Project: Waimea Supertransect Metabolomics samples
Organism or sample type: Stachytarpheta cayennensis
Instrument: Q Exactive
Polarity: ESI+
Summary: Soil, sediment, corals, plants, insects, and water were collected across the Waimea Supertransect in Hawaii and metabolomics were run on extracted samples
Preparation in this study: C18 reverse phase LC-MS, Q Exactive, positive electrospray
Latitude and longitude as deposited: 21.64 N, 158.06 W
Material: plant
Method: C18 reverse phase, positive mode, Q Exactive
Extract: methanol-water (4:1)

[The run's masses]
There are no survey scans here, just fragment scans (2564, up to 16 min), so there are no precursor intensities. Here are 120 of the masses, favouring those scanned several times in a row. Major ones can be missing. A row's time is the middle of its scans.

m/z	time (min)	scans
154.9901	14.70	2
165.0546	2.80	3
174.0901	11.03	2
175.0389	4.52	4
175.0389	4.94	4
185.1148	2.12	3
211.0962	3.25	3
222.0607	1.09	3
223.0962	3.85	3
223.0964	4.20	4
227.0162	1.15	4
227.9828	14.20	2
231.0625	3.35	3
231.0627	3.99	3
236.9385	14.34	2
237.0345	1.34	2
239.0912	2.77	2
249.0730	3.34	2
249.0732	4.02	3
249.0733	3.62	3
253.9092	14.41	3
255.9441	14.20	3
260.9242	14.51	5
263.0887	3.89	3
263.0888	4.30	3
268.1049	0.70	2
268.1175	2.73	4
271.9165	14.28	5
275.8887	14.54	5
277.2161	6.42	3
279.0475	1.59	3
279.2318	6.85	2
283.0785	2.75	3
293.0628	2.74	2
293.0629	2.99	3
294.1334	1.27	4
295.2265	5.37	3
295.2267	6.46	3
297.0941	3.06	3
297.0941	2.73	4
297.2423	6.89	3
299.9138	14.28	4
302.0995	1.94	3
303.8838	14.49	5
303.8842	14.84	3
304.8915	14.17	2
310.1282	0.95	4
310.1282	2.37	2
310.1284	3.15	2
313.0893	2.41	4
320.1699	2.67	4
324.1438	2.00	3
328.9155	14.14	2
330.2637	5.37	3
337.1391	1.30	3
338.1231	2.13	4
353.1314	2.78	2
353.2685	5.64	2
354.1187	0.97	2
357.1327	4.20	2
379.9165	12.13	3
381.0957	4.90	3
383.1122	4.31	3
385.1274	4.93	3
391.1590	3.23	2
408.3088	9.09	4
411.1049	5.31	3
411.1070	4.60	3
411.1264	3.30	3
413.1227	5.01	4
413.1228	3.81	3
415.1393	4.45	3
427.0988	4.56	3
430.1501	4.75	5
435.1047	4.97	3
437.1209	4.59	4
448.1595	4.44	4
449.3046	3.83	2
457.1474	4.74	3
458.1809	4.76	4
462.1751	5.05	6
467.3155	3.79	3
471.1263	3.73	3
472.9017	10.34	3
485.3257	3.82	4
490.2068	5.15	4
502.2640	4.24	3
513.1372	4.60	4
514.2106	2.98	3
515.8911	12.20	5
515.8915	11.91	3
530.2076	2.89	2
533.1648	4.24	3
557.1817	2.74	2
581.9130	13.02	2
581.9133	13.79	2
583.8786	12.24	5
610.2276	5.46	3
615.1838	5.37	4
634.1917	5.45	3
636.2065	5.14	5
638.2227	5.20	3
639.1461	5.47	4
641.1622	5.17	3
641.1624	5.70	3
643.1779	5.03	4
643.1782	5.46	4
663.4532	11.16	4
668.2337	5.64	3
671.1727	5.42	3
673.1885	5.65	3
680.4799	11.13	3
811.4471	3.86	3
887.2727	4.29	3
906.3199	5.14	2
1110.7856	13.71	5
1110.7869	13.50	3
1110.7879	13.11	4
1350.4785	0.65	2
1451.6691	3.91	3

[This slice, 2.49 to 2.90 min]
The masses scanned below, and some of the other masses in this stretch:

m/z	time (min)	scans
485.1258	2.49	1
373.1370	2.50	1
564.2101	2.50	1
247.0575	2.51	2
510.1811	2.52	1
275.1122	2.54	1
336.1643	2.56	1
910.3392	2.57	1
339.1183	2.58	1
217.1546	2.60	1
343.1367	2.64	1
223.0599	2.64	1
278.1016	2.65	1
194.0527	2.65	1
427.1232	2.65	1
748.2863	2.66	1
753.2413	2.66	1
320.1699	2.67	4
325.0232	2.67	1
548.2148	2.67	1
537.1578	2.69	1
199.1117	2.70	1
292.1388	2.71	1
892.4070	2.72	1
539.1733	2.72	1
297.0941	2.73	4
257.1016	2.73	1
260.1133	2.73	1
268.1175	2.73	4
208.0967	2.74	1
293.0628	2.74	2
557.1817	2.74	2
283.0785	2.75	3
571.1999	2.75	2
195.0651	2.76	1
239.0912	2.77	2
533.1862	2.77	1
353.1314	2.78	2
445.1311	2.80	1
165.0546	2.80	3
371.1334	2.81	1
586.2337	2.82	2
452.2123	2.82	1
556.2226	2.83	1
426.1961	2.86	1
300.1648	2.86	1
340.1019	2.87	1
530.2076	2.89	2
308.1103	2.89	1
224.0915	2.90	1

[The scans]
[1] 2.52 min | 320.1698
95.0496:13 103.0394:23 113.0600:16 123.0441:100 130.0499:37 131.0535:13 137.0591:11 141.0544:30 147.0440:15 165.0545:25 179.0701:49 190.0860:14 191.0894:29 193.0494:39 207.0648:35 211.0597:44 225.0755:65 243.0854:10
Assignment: Ion formula probably C14H26NO7+.
Fragment ions:
- 225.0755 C11H13O5+
- 207.0648 C11H11O4+
- 190.0860 C11H12NO2+
- 165.0545 C9H9O3+
- 147.0440 C9H7O2+
- 141.0544 C7H9O3+ (C7H17NO4 lost)
- 137.0591 C8H9O2+
- 123.0441 C7H7O2+
- 113.0600 C6H9O2+
- 103.0394 C4H7O3+
- 95.0496 C6H7O+

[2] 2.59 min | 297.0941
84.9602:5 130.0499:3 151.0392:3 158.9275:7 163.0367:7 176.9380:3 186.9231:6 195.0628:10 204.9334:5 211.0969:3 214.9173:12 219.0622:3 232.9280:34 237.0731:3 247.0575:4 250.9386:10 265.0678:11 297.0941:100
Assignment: C12H18NaO7+; most likely C12H18O7 as [M+Na]+. No structure assigned.

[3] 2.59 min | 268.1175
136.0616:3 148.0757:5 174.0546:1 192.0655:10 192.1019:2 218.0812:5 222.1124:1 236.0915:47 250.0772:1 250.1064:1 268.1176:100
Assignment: C13H18NO5+; most likely C13H17NO5 as [M+H]+. No structure assigned.
Candidates for C13H17NO5 [M+H]+, with the chance of each:
- Dimethachlor Metabolite SYN 530561, COCCN(C(=O)CO)c1c(C)cccc1C(=O)O: 0.43
- COCCCN1CC23C=CC(O2)C(C(=O)O)C3C1=O: 0.07
- COC(=O)C1=CN(CCO)C(=O)C2C(CO)=CCC12: 0.06
- not listed: 0.44
Fragment ions:
- 268.1176 C13H18NO5+ precursor
- 236.0915 C12H14NO4+ (CH4O lost)
- 218.0812 C12H12NO3+
- 192.1019 C11H14NO2+ (C2H4O3 lost)
- 192.0655 C10H10NO3+ (C3H8O2 lost)
- 148.0757 C9H10NO+ (C4H8O4 lost)
- 136.0616 C4H10NO4+ (C9H8O lost)

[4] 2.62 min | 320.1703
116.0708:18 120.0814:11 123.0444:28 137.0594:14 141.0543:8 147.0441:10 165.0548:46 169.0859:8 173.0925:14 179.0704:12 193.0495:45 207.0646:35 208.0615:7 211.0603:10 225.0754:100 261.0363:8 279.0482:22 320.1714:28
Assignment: Ion formula probably C14H26NO7+.
Fragment ions:
- 320.1714 C14H26NO7+ precursor
- 225.0754 C11H13O5+
- 207.0646 C11H11O4+
- 169.0859 C9H13O3+ (C5H13NO4 lost)
- 165.0548 C9H9O3+
- 147.0441 C9H7O2+
- 141.0543 C7H9O3+ (C7H17NO4 lost)
- 137.0594 C8H9O2+
- 123.0444 C7H7O2+

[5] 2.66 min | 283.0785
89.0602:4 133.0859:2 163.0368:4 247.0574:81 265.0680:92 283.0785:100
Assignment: C11H16NaO7+; most likely C11H16O7 as [M+Na]+. No structure assigned. Class: Prenol lipids.
Fragment ions:
- 283.0785 C11H16NaO7+ precursor
- 265.0680 C11H14NaO6+ (H2O lost)
- 89.0602 C4H9O2+ (C7H7NaO5 lost)

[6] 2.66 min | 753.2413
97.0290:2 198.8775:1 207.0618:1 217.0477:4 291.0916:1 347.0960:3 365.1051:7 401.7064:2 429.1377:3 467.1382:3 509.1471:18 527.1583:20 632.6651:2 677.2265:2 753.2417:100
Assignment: C29H46NaO21+; most likely C29H46O21 as [M+Na]+. No structure assigned.
Fragment ions:
- 753.2417 C29H46NaO21+ precursor
- 677.2265 C27H42NaO18+ (C2H4O3 lost)
- 527.1583 C18H32NaO16+
- 509.1471 C18H30NaO15+
- 467.1382 C16H28NaO14+
- 429.1377 C17H26NaO11+
- 365.1051 C12H22NaO11+
- 347.0960 C12H20NaO10+
- 217.0477 C10H10NaO4+
- 97.0290 C5H5O2+

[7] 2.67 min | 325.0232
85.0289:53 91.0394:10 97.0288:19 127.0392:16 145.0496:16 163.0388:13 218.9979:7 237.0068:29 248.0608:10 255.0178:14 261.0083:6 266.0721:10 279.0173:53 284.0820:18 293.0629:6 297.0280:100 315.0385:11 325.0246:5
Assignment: Precursor loses CO to 297.0280, CH2O2 to 279.0173. Fragments with one fitting formula: 145.0496 C6H9O4+, 127.0392 C6H7O3+, 97.0288 C5H5O2+, 91.0394 C3H7O3+, 85.0289 C4H5O2+. Candidate ion formulas, none certain: C10H13O10S+ 0.09.

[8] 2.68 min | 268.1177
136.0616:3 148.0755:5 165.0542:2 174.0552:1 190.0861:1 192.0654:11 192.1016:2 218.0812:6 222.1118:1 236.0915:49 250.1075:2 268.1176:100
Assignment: C13H18NO5+; most likely C13H17NO5 as [M+H]+. No structure assigned.
Candidates for C13H17NO5 [M+H]+, with the chance of each:
- Dimethachlor Metabolite SYN 530561, COCCN(C(=O)CO)c1c(C)cccc1C(=O)O: 0.43
- COCCCN1CC23C=CC(O2)C(C(=O)O)C3C1=O: 0.07
- COC(=O)C1=CN(CCO)C(=O)C2C(CO)=CCC12: 0.06
- not listed: 0.44
Fragment ions:
- 268.1176 C13H18NO5+ precursor
- 236.0915 C12H14NO4+ (CH4O lost)
- 218.0812 C12H12NO3+
- 192.0654 C10H10NO3+ (C3H8O2 lost)
- 148.0755 C9H10NO+ (C4H8O4 lost)
- 136.0616 C4H10NO4+ (C9H8O lost)

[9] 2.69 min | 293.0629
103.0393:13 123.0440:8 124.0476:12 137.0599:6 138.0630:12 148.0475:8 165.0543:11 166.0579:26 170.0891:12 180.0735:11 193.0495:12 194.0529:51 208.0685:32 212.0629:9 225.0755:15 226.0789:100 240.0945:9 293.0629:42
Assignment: The ion is C12H14NaO7+. Another ion of the same compound would help confirm this. Some main peaks are unassigned, so the spectrum may be mixed.

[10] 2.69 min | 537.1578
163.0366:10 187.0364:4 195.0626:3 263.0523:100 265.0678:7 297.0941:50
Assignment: C23H30NaO13+; most likely C23H30O13 as [M+Na]+. No structure assigned.
Fragment ions:
- 297.0941 C12H18NaO7+
- 265.0678 C11H14NaO6+
- 263.0523 C11H12NaO6+
- 163.0366 C7H8NaO3+

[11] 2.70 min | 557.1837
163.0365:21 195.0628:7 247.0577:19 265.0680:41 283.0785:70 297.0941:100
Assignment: Ion formula probably C23H34NaO14+.
Fragment ions:
- 297.0941 C12H18NaO7+
- 283.0785 C11H16NaO7+
- 265.0680 C11H14NaO6+
- 247.0577 C11H12NaO5+
- 195.0628 C8H12NaO4+
- 163.0365 C7H8NaO3+

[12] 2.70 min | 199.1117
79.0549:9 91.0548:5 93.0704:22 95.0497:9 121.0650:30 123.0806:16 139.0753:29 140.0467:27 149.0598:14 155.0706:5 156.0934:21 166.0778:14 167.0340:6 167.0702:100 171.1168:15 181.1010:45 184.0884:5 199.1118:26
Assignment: The ion is C14H15O+.

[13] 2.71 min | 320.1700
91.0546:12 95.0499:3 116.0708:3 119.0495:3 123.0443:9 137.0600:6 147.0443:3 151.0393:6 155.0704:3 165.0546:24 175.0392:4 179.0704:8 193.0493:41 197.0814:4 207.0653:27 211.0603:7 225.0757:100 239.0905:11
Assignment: Ion formula probably C14H26NO7+.
Fragment ions:
- 225.0757 C11H13O5+
- 207.0653 C11H11O4+
- 175.0392 C10H7O3+
- 165.0546 C9H9O3+
- 151.0393 C8H7O3+
- 137.0600 C8H9O2+
- 123.0443 C7H7O2+
- 91.0546 C7H7+

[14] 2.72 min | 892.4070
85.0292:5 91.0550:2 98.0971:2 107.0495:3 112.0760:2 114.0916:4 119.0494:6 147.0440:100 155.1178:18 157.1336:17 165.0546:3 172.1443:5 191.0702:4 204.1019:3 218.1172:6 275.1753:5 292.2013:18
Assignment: Ion formula probably C43H62N3O17+.
Fragment ions:
- 275.1753 C16H23N2O2+
- 218.1172 C13H16NO2+
- 172.1443 C8H18N3O+
- 157.1336 C8H17N2O+
- 155.1178 C8H15N2O+
- 147.0440 C9H7O2+
- 119.0494 C8H7O+
- 85.0292 C4H5O2+

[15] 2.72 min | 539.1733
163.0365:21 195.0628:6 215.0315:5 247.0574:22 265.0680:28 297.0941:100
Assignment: C23H32NaO13+; most likely C23H32O13 as [M+Na]+. No structure assigned.
Fragment ions:
- 297.0941 C12H18NaO7+
- 265.0680 C11H14NaO6+
- 247.0574 C11H12NaO5+
- 215.0315 C10H8NaO4+
- 195.0628 C8H12NaO4+
- 163.0365 C7H8NaO3+

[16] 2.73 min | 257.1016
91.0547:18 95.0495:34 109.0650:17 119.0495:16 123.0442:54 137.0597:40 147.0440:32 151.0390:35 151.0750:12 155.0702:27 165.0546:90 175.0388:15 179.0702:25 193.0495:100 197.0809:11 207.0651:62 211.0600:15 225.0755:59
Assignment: C12H17O6+; most likely C12H16O6 as [M+H]+. No structure assigned.
Fragment ions:
- 225.0755 C11H13O5+ (CH4O lost)
- 211.0600 C10H11O5+ (C2H6O lost)
- 207.0651 C11H11O4+
- 197.0809 C10H13O4+ (C2H4O2 lost)
- 193.0495 C10H9O4+
- 179.0702 C10H11O3+ (C2H6O3 lost)
- 175.0388 C10H7O3+
- 165.0546 C9H9O3+ (C3H8O3 lost)
- 155.0702 C8H11O3+ (C4H6O3 lost)
- 151.0750 C9H11O2+ (C3H6O4 lost)
- 151.0390 C8H7O3+ (C4H10O3 lost)
- 147.0440 C9H7O2+
- 137.0597 C8H9O2+ (C4H8O4 lost)
- 123.0442 C7H7O2+ (C5H10O4 lost)
- 119.0495 C8H7O+ (C4H10O5 lost)
- 109.0650 C7H9O+ (C5H8O5 lost)
- 95.0495 C6H7O+ (C6H10O5 lost)
- 91.0547 C7H7+ (C5H10O6 lost)

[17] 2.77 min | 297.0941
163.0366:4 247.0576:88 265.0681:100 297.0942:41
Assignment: Ion formula probably C12H18NaO7+.
Fragment ions:
- 297.0942 C12H18NaO7+ precursor
- 265.0681 C11H14NaO6+ (CH4O lost)
- 163.0366 C7H8NaO3+ (C5H10O4 lost)

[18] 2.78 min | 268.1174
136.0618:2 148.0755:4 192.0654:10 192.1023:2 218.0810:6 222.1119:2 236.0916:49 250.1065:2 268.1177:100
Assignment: C13H18NO5+; most likely C13H17NO5 as [M+H]+. No structure assigned.
Candidates for C13H17NO5 [M+H]+, with the chance of each:
- Dimethachlor Metabolite SYN 530561, COCCN(C(=O)CO)c1c(C)cccc1C(=O)O: 0.43
- COCCCN1CC23C=CC(O2)C(C(=O)O)C3C1=O: 0.07
- COC(=O)C1=CN(CCO)C(=O)C2C(CO)=CCC12: 0.06
- not listed: 0.44
Fragment ions:
- 268.1177 C13H18NO5+ precursor
- 236.0916 C12H14NO4+ (CH4O lost)
- 218.0810 C12H12NO3+
- 192.1023 C11H14NO2+ (C2H4O3 lost)
- 192.0654 C10H10NO3+ (C3H8O2 lost)
- 148.0755 C9H10NO+ (C4H8O4 lost)

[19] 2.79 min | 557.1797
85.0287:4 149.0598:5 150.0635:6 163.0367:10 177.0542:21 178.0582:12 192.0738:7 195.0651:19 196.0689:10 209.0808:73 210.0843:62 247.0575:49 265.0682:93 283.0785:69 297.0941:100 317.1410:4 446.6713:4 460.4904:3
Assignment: Candidate ion formulas, none certain: C24H33N2O11S+ 0.20.

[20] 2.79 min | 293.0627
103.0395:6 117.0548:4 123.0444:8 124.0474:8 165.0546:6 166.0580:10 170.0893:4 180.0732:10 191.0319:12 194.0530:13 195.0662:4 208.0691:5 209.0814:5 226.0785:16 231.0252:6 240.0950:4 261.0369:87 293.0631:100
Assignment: The ion is C12H14NaO7+. Another ion of the same compound would help confirm this.
Fragment ions:
- 293.0631 C12H14NaO7+ precursor
- 261.0369 C11H10NaO6+ (CH4O lost)
- 209.0814 C11H13O4+ (CHNaO3 lost)
- 195.0662 C10H11O4+ (C2H3NaO3 lost)
- 191.0319 C8H8NaO4+ (C4H6O3 lost)
- 165.0546 C9H9O3+ (C3H5NaO4 lost)
- 123.0444 C7H7O2+ (C5H7NaO5 lost)
- 117.0548 C5H9O3+ (C7H5NaO4 lost)
- 103.0395 C4H7O3+ (C8H7NaO4 lost)

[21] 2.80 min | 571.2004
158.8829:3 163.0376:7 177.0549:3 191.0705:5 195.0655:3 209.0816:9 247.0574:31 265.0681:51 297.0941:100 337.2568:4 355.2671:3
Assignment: This mass peaks at the same time as that of scan 2, and together they fit one molecule, C12H18O7, as [M+Na]+ there and [2M+Na]+ here. That would make the ion C24H36NaO14+.
Fragment ions:
- 297.0941 C12H18NaO7+
- 265.0681 C11H14NaO6+
- 247.0574 C11H12NaO5+
- 209.0816 C11H13O4+
- 191.0705 C11H11O3+
- 163.0376 C7H8NaO3+

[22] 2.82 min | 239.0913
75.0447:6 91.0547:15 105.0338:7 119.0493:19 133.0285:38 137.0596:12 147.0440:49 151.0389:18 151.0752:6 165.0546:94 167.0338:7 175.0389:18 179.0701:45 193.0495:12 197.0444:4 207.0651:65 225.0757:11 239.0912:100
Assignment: Appears at about the same time as scan 16, and together they fit one molecule, C12H16O6, as [M+H]+ there and [M+H-H2O]+ here. The ion is then C12H15O5+.
Fragment ions:
- 239.0912 C12H15O5+ precursor
- 225.0757 C11H13O5+ (CH2 lost)
- 207.0651 C11H11O4+ (CH4O lost)
- 197.0444 C9H9O5+ (C3H6 lost)
- 193.0495 C10H9O4+ (C2H6O lost)
- 179.0701 C10H11O3+ (C2H4O2 lost)
- 175.0389 C10H7O3+
- 167.0338 C8H7O4+ (C4H8O lost)
- 165.0546 C9H9O3+ (C3H6O2 lost)
- 151.0752 C9H11O2+ (C3H4O3 lost)
- 151.0389 C8H7O3+ (C4H8O2 lost)
- 147.0440 C9H7O2+ (C3H8O3 lost)
- 137.0596 C8H9O2+ (C4H6O3 lost)
- 133.0285 C8H5O2+ (C4H10O3 lost)
- 119.0493 C8H7O+ (C4H8O4 lost)
- 105.0338 C7H5O+ (C5H10O4 lost)
- 91.0547 C7H7+ (C5H8O5 lost)
- 75.0447 C3H7O2+ (C9H8O3 lost)

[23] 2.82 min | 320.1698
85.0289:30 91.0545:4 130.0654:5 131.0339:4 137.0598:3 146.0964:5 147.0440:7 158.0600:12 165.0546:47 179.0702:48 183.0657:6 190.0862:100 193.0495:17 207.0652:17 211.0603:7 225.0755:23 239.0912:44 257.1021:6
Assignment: Ion formula probably C14H26NO7+. Another ion of the same compound would help confirm this.
Fragment ions:
- 257.1021 C12H17O6+
- 239.0912 C12H15O5+
- 225.0755 C11H13O5+
- 207.0652 C11H11O4+
- 190.0862 C11H12NO2+
- 165.0546 C9H9O3+
- 158.0600 C10H8NO+
- 147.0440 C9H7O2+
- 91.0545 C7H7+
- 85.0289 C4H5O2+

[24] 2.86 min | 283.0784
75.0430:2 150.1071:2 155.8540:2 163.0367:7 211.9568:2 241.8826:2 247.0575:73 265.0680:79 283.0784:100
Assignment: C11H16NaO7+; most likely C11H16O7 as [M+Na]+. No structure assigned. Class: Prenol lipids.
Fragment ions:
- 283.0784 C11H16NaO7+ precursor
- 265.0680 C11H14NaO6+ (H2O lost)
- 163.0367 C7H8NaO3+ (C4H8O4 lost)

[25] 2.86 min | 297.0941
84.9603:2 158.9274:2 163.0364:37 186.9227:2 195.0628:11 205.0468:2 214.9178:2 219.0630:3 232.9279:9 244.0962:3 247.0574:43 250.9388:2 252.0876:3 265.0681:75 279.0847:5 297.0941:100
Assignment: Ion formula probably C12H18NaO7+.
Fragment ions:
- 297.0941 C12H18NaO7+ precursor
- 279.0847 C12H16NaO6+ (H2O lost)
- 265.0681 C11H14NaO6+ (CH4O lost)
- 219.0630 C10H12NaO4+ (C2H6O3 lost)
- 195.0628 C8H12NaO4+ (C4H6O3 lost)
- 163.0364 C7H8NaO3+ (C5H10O4 lost)

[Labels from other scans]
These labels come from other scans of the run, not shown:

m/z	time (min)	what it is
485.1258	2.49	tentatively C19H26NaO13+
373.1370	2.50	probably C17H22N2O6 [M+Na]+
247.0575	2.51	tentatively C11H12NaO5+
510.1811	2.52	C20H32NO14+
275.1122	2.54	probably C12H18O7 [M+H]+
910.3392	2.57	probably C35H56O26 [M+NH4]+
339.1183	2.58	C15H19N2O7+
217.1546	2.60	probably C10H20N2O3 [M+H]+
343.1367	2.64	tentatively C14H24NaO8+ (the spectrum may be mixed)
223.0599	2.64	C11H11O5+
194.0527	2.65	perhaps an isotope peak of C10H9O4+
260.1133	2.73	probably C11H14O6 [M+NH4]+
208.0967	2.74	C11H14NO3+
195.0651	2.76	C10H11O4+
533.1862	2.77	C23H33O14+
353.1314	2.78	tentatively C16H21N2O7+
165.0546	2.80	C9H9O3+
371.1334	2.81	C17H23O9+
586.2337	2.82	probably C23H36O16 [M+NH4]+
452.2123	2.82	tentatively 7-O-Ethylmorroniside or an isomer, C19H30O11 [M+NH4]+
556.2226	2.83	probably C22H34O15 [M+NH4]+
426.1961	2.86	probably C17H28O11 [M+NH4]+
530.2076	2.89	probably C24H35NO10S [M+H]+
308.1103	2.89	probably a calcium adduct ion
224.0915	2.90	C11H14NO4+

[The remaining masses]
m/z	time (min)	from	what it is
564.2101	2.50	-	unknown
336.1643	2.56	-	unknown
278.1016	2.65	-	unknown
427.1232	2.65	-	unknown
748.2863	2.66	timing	probably [M+NH4]+ of the molecule that gives 753.2413 (C29H46O21)
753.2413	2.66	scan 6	probably C29H46O21 [M+Na]+
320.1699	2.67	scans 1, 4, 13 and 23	tentatively C14H26NO7+
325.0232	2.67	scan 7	unknown
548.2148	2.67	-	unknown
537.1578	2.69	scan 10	probably C23H30O13 [M+Na]+
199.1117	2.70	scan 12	probably C14H15O+
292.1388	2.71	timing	probably [M+NH4]+ of the molecule that gives 297.0941 (C12H18O7)
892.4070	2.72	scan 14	tentatively C43H62N3O17+
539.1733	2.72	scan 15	probably C23H32O13 [M+Na]+
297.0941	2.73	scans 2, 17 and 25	probably C12H18O7 [M+Na]+
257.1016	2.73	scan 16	probably C12H16O6 [M+H]+
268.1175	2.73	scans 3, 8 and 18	probably C13H17NO5 [M+H]+
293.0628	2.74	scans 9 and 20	probably C12H14NaO7+ (the spectrum may be mixed)
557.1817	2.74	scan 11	tentatively C23H34NaO14+
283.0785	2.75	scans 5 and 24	probably C11H16O7 [M+Na]+
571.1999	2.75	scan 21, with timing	probably [2M+Na]+ of the molecule that gives 297.0941 (C12H18O7)
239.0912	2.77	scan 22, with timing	probably [M+H-H2O]+ of the molecule that gives 257.1016 (C12H16O6)
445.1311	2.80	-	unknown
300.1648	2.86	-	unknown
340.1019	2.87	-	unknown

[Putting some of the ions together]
- At 2.66 min, 2 masses probably come from one molecule, C29H46O21: 753.2413 [M+Na]+ and 748.2863 [M+NH4]+.
- At 2.73 min, 3 masses probably come from one molecule, C12H18O7: 297.0941 [M+Na]+, 292.1388 [M+NH4]+ and 571.1999 [2M+Na]+.
- At 2.73 min, 2 masses probably come from one molecule, C12H16O6: 257.1016 [M+H]+ and 239.0912 [M+H-H2O]+.